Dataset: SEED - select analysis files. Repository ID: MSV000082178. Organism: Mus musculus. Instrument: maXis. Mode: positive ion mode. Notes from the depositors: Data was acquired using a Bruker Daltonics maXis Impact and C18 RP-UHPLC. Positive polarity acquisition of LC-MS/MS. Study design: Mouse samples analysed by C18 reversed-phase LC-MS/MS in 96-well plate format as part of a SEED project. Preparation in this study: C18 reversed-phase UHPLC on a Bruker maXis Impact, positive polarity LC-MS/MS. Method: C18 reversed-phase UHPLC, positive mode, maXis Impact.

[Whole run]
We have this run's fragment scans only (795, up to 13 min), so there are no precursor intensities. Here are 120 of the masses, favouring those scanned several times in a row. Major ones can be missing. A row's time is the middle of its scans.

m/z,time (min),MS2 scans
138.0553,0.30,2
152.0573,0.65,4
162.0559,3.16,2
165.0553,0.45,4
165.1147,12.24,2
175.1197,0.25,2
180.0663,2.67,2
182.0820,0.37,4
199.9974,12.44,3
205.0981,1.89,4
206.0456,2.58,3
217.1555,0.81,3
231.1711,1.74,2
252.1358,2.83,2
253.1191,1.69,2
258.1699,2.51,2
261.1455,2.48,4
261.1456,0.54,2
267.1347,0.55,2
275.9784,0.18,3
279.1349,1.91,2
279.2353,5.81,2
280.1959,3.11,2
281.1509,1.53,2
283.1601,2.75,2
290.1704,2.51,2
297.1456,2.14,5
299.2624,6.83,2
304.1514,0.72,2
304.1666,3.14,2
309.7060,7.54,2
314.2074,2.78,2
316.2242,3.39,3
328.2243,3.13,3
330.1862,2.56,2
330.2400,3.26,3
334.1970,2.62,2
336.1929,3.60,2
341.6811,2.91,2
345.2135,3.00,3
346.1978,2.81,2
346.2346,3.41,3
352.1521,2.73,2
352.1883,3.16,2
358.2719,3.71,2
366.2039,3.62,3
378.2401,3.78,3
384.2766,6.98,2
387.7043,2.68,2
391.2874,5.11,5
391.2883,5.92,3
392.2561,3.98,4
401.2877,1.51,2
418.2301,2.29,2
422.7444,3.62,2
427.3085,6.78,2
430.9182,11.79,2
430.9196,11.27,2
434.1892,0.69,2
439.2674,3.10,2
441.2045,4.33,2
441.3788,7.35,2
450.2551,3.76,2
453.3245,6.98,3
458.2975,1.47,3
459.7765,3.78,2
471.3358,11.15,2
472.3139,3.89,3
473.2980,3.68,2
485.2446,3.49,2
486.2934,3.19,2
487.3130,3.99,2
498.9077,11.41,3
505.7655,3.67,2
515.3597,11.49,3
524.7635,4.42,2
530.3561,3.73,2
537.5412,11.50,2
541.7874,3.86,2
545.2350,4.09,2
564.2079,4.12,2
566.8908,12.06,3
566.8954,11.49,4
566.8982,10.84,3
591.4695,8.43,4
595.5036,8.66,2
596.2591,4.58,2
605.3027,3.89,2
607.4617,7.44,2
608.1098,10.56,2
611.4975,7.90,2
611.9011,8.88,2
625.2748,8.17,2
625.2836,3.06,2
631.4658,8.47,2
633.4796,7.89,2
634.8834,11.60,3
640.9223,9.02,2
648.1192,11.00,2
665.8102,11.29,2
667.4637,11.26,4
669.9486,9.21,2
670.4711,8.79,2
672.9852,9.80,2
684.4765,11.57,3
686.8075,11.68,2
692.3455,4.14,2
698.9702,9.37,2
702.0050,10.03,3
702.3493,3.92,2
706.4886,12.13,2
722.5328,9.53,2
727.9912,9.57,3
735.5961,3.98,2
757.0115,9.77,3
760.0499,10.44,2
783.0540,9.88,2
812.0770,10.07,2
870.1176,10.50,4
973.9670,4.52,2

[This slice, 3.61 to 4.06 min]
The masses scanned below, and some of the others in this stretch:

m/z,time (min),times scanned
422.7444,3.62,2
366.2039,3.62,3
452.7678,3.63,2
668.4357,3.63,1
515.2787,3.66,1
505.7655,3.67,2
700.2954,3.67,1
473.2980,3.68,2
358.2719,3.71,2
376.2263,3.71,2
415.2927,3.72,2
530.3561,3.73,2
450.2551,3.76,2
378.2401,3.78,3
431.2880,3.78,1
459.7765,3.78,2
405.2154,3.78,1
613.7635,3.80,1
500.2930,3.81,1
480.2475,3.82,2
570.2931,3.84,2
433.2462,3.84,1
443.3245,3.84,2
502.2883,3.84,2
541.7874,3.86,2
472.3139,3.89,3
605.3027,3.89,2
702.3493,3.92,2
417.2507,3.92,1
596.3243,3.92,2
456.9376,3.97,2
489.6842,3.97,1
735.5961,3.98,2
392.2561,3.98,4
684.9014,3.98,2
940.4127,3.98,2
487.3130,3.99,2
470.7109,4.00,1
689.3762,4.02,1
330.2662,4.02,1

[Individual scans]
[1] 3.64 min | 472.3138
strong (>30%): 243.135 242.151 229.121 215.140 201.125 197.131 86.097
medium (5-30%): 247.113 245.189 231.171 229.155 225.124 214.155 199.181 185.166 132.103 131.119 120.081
Small ions: 86.097 C5H12N+. Often a marker: 86.097 (leucine or isoleucine immonium); isomers are possible.

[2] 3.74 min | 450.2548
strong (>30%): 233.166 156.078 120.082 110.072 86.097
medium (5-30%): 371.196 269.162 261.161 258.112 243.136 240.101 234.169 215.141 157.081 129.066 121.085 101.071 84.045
Small ions: 101.071 C4H9N2O+, 86.097 C5H12N+, 84.045 C4H6NO+. Often a marker: 86.097 (leucine or isoleucine immonium); isomers are possible.

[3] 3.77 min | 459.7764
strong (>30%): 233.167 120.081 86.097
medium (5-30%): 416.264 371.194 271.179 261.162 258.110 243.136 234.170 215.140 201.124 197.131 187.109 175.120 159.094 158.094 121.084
Small ions: 86.097 C5H12N+. Often a marker: 86.097 (leucine or isoleucine immonium); isomers are possible.

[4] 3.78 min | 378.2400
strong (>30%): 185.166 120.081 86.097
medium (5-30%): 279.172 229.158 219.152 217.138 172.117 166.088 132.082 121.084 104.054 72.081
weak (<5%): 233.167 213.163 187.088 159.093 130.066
Likely formula C20H31N3O4 ([M+H]+, ion C20H32N3O4+). Likely class: Polypeptides.
Structure candidates for C20H31N3O4 [M+H]+, most likely first: Val-Leu-Phe, CC(C)CC(NC(=O)C(N)C(C)C)C(=O)NC(Cc1ccccc1)C(=O)O (0.19); Val-Ile-Phe, CCC(C)C(NC(=O)C(N)C(C)C)C(=O)NC(Cc1ccccc1)C(=O)O (0.08); not listed (0.73)
Annotated peaks: 72.081 = C4H10N+; 86.097 = C5H12N+; 130.066 = C9H8N+; 132.082 = C9H10N+; 159.093 = C10H11N2+; 166.088 = C9H12NO2+; 185.166 = C10H21N2O+; 187.088 = C11H11N2O+; 213.163 = C11H21N2O2+; 219.152 = C13H19N2O+; 233.167 = C14H21N2O+; 279.172 = C15H23N2O3+

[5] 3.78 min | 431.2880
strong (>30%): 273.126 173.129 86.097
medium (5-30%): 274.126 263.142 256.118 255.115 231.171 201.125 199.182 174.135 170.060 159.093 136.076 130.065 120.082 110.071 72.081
Likely formula C20H38N4O6 ([M+H]+, ion C20H39N4O6+).
Annotated peaks: 72.081 = C4H10N+; 86.097 = C5H12N+; 110.071 = C5H8N3+; 130.065 = C9H8N+; 136.076 = C8H10NO+; 159.093 = C10H11N2+; 170.060 = C11H8NO+; 173.129 = C8H17N2O2+; 199.182 = C11H23N2O+; 201.125 = C9H17N2O3+; 231.171 = C11H23N2O3+

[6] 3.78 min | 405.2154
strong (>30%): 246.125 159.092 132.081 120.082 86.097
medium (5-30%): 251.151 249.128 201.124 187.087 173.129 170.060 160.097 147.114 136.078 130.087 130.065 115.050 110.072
Likely formula C20H28N4O5 ([M+H]+, ion C20H29N4O5+).
Structure candidates for C20H28N4O5 [M+H]+, most likely first: CCC(C)C(NC(=O)C(Cc1c[nH]c2ccccc12)NC(=O)C(N)CO)C(=O)O (0.11); CC(C)CC(NC(=O)C(Cc1c[nH]c2ccccc12)NC(=O)C(N)CO)C(=O)O (0.03); not listed (0.86)
Annotated peaks: 86.097 = C5H12N+; 110.072 = C5H8N3+; 115.050 = C4H7N2O2+; 130.065 = C9H8N+; 130.087 = C6H12NO2+; 132.081 = C9H10N+; 147.114 = C6H15N2O2+; 159.092 = C10H11N2+; 170.060 = C11H8NO+; 173.129 = C8H17N2O2+; 187.087 = C11H11N2O+; 201.124 = C9H17N2O3+; 246.125 = C13H16N3O2+; 249.128 = C18H17O+; 251.151 = C12H19N4O2+

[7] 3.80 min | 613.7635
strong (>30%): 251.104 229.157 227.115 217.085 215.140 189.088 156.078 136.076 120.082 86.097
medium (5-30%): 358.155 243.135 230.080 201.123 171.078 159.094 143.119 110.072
Small ions: 86.097 C5H12N+. Often a marker: 86.097 (leucine or isoleucine immonium); isomers are possible.

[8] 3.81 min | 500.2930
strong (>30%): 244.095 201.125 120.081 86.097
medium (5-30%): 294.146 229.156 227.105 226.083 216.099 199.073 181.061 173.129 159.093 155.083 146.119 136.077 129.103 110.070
Small ions: 86.097 C5H12N+. Often a marker: 86.097 (leucine or isoleucine immonium); isomers are possible.

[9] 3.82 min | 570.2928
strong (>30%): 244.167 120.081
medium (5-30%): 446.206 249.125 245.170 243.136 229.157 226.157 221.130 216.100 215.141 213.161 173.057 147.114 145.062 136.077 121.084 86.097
Small ions: 86.097 C5H12N+.

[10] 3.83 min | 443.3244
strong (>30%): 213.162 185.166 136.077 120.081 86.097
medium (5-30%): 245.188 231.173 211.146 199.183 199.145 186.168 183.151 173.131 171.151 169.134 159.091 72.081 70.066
Ion formula probably C22H43N4O5+.
Annotated peaks: 70.066 = C4H8N+; 72.081 = C4H10N+; 86.097 = C5H12N+; 136.077 = C8H10NO+; 159.091 = C10H11N2+; 169.134 = C9H17N2O+; 171.151 = C9H19N2O+; 173.131 = C8H17N2O2+; 183.151 = C10H19N2O+; 185.166 = C10H21N2O+; 199.145 = C10H19N2O2+; 199.183 = C11H23N2O+; 211.146 = C11H19N2O2+; 213.162 = C11H21N2O2+; 231.173 = C11H23N2O3+; 245.188 = C12H25N2O3+

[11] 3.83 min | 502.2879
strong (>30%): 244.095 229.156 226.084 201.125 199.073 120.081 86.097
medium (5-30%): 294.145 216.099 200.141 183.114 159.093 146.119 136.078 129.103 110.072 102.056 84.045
Likely formula C22H39N5O8 ([M+H]+, ion C22H40N5O8+). Likely class: Polypeptides.
Annotated peaks: 84.045 = C4H6NO+; 86.097 = C5H12N+; 102.056 = C4H8NO2+; 110.072 = C5H8N3+; 129.103 = C6H13N2O+; 136.078 = C8H10NO+; 146.119 = C7H16NO2+; 159.093 = C10H11N2+; 183.114 = C9H15N2O2+; 199.073 = C8H11N2O4+; 200.141 = C9H18N3O2+; 201.125 = C9H17N2O3+; 216.099 = C8H14N3O4+; 226.084 = C9H12N3O4+; 229.156 = C11H21N2O3+; 244.095 = C9H14N3O5+

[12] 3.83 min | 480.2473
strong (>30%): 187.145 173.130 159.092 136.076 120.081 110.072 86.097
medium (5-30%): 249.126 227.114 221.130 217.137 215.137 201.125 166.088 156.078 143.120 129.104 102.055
Small ions: 143.120 C7H15N2O+, 129.104 C6H13N2O+, 102.055 C4H8NO2+, 86.097 C5H12N+. Often a marker: 86.097 (leucine or isoleucine immonium); isomers are possible.

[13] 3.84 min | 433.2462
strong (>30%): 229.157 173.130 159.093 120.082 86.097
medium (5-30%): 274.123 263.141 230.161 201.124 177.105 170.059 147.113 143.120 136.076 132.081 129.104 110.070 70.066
Small ions: 143.120 C7H15N2O+, 129.104 C6H13N2O+, 86.097 C5H12N+, 70.066 C4H8N+. Often a marker: 86.097 (leucine or isoleucine immonium), 70.066 (proline immonium); isomers are possible.

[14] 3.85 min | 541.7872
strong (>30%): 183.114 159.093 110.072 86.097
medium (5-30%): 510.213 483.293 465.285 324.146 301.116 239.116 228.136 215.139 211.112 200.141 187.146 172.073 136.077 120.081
Small ions: 86.097 C5H12N+. Often a marker: 86.097 (leucine or isoleucine immonium); isomers are possible.

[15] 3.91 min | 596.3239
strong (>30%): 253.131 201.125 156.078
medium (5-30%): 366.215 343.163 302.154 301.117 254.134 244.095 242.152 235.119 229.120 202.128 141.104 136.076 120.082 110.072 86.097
Small ions: 86.097 C5H12N+. Often a marker: 86.097 (leucine or isoleucine immonium); isomers are possible.

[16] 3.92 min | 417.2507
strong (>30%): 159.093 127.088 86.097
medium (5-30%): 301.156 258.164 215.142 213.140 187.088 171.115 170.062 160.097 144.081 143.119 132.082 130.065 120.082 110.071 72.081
Likely formula C22H32N4O4 ([M+H]+, ion C22H33N4O4+). Likely class: Polypeptides.
Structure candidates for C22H32N4O4 [M+H]+, most likely first: CC(C)CC(NC(=O)C(Cc1c[nH]c2ccccc12)NC(=O)C(N)C(C)C)C(=O)O (0.08); CCC(C)C(NC(=O)C(Cc1c[nH]c2ccccc12)NC(=O)C(N)C(C)C)C(=O)O (0.05); not listed (0.87)
Annotated peaks: 72.081 = C4H10N+; 86.097 = C5H12N+; 110.071 = C5H8N3+; 127.088 = C6H11N2O+; 130.065 = C9H8N+; 132.082 = C9H10N+; 143.119 = C7H15N2O+; 144.081 = C10H10N+; 159.093 = C10H11N2+; 170.062 = C11H8NO+; 171.115 = C8H15N2O2+; 187.088 = C11H11N2O+; 213.140 = C14H17N2+; 215.142 = C10H19N2O3+; 301.156 = C17H21N2O3+

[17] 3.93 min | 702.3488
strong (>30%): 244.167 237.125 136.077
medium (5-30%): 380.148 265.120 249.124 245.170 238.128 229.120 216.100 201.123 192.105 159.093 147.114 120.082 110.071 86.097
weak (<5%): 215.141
Small ions: 86.097 C5H12N+. Ranked ion formulas (unconfirmed): C32H52N3O14+ 0.08.

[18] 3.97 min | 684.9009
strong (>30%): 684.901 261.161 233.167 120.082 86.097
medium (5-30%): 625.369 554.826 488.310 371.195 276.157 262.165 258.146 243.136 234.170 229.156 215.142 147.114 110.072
Small ions: 86.097 C5H12N+. Often a marker: 86.097 (leucine or isoleucine immonium); isomers are possible.

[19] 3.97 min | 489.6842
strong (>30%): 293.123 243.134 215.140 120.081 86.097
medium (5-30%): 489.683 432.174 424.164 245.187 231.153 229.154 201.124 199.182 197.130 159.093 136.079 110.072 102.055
Small ions: 102.055 C4H8NO2+, 86.097 C5H12N+. Often a marker: 86.097 (leucine or isoleucine immonium); isomers are possible.

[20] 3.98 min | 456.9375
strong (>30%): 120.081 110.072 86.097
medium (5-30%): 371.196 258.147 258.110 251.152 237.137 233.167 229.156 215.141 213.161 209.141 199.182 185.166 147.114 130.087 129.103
Small ions: 86.097 C5H12N+. Often a marker: 86.097 (leucine or isoleucine immonium); isomers are possible.

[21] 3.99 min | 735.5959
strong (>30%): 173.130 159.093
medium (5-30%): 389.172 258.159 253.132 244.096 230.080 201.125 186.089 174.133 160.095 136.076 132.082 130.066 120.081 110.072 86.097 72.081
Small ions: 132.082 C9H10N+, 130.066 C9H8N+, 86.097 C5H12N+, 72.081 C4H10N+. Often a marker: 130.066 (indole methylene), 86.097 (leucine or isoleucine immonium); isomers are possible.

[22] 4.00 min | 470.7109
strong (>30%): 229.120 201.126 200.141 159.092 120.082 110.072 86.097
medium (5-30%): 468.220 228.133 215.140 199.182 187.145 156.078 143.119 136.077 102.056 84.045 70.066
Small ions: 102.056 C4H8NO2+, 86.097 C5H12N+, 84.045 C4H6NO+, 70.066 C4H8N+. Often a marker: 86.097 (leucine or isoleucine immonium), 84.045 (glutamate or glutamine fragment), 70.066 (proline immonium); isomers are possible.

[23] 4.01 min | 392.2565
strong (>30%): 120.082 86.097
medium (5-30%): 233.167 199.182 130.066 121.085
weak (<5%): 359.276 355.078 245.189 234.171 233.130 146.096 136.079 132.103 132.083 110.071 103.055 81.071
Tentatively Phe-Leu-Ile, CCC(C)C(NC(=O)C(CC(C)C)NC(=O)C(N)Cc1ccccc1)C(=O)O or a related isomer (C21H33N3O4, [M+H]+). Likely class: Polypeptides.
Annotated peaks: 86.097 = C5H12N+; 130.066 = C9H8N+; 199.182 = C11H23N2O+; 233.130 = C13H17N2O2+; 233.167 = C14H21N2O+

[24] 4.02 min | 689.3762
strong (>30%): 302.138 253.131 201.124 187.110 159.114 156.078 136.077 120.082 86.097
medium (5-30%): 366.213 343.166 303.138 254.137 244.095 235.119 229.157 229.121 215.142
Small ions: 86.097 C5H12N+. Often a marker: 86.097 (leucine or isoleucine immonium); isomers are possible.

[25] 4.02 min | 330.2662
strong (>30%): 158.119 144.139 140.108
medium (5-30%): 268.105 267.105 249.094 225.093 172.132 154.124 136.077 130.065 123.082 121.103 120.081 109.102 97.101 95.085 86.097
The ion is C18H36NO4+.
Annotated peaks: 86.097 = C5H12N+; 95.085 = C7H11+; 97.101 = C7H13+; 109.102 = C8H13+; 121.103 = C9H13+; 123.082 = C8H11O+; 130.065 = C9H8N+; 136.077 = C8H10NO+; 140.108 = C8H14NO+; 144.139 = C8H18NO+; 154.124 = C9H16NO+; 158.119 = C8H16NO2+

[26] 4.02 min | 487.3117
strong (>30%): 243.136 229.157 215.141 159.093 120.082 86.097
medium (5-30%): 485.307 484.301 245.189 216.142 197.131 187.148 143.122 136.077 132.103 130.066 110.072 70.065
Likely formula C23H42N4O7 ([M+H]+, ion C23H43N4O7+). A better scan would help confirm this.
Annotated peaks: 70.065 = C4H8N+; 86.097 = C5H12N+; 110.072 = C5H8N3+; 130.066 = C9H8N+; 132.103 = C6H14NO2+; 136.077 = C8H10NO+; 159.093 = C10H11N2+; 187.148 = C14H19+; 215.141 = C10H19N2O3+; 229.157 = C11H21N2O3+; 243.136 = C11H19N2O4+; 245.189 = C12H25N2O3+

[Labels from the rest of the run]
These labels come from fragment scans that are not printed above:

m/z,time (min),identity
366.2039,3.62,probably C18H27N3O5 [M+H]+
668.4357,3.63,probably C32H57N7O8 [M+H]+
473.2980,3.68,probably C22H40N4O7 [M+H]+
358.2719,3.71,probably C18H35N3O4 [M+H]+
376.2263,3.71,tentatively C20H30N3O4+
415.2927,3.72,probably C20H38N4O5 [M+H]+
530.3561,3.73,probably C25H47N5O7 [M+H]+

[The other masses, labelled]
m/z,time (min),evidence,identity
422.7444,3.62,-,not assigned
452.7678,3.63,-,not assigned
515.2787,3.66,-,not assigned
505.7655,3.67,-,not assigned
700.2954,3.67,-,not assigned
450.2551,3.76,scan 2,not assigned
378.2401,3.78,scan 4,probably C20H31N3O4 [M+H]+
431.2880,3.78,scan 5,probably C20H38N4O6 [M+H]+
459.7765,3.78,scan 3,not assigned
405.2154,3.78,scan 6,probably C20H28N4O5 [M+H]+
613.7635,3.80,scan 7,not assigned
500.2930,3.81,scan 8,not assigned
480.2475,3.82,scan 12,not assigned
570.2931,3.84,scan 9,not assigned
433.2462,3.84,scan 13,not assigned
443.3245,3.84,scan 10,tentatively C22H43N4O5+
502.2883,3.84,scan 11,probably C22H39N5O8 [M+H]+
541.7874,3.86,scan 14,not assigned
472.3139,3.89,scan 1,not assigned
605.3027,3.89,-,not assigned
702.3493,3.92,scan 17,not assigned
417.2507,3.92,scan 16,probably C22H32N4O4 [M+H]+
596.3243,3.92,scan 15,not assigned
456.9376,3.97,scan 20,not assigned
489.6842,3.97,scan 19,not assigned
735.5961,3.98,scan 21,not assigned
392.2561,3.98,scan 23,"tentatively Phe-Leu-Ile or an isomer, C21H33N3O4 [M+H]+"
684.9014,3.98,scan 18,not assigned
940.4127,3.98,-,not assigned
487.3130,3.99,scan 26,probably C23H42N4O7 [M+H]+
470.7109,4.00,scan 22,not assigned
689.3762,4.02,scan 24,not assigned
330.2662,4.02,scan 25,C18H36NO4+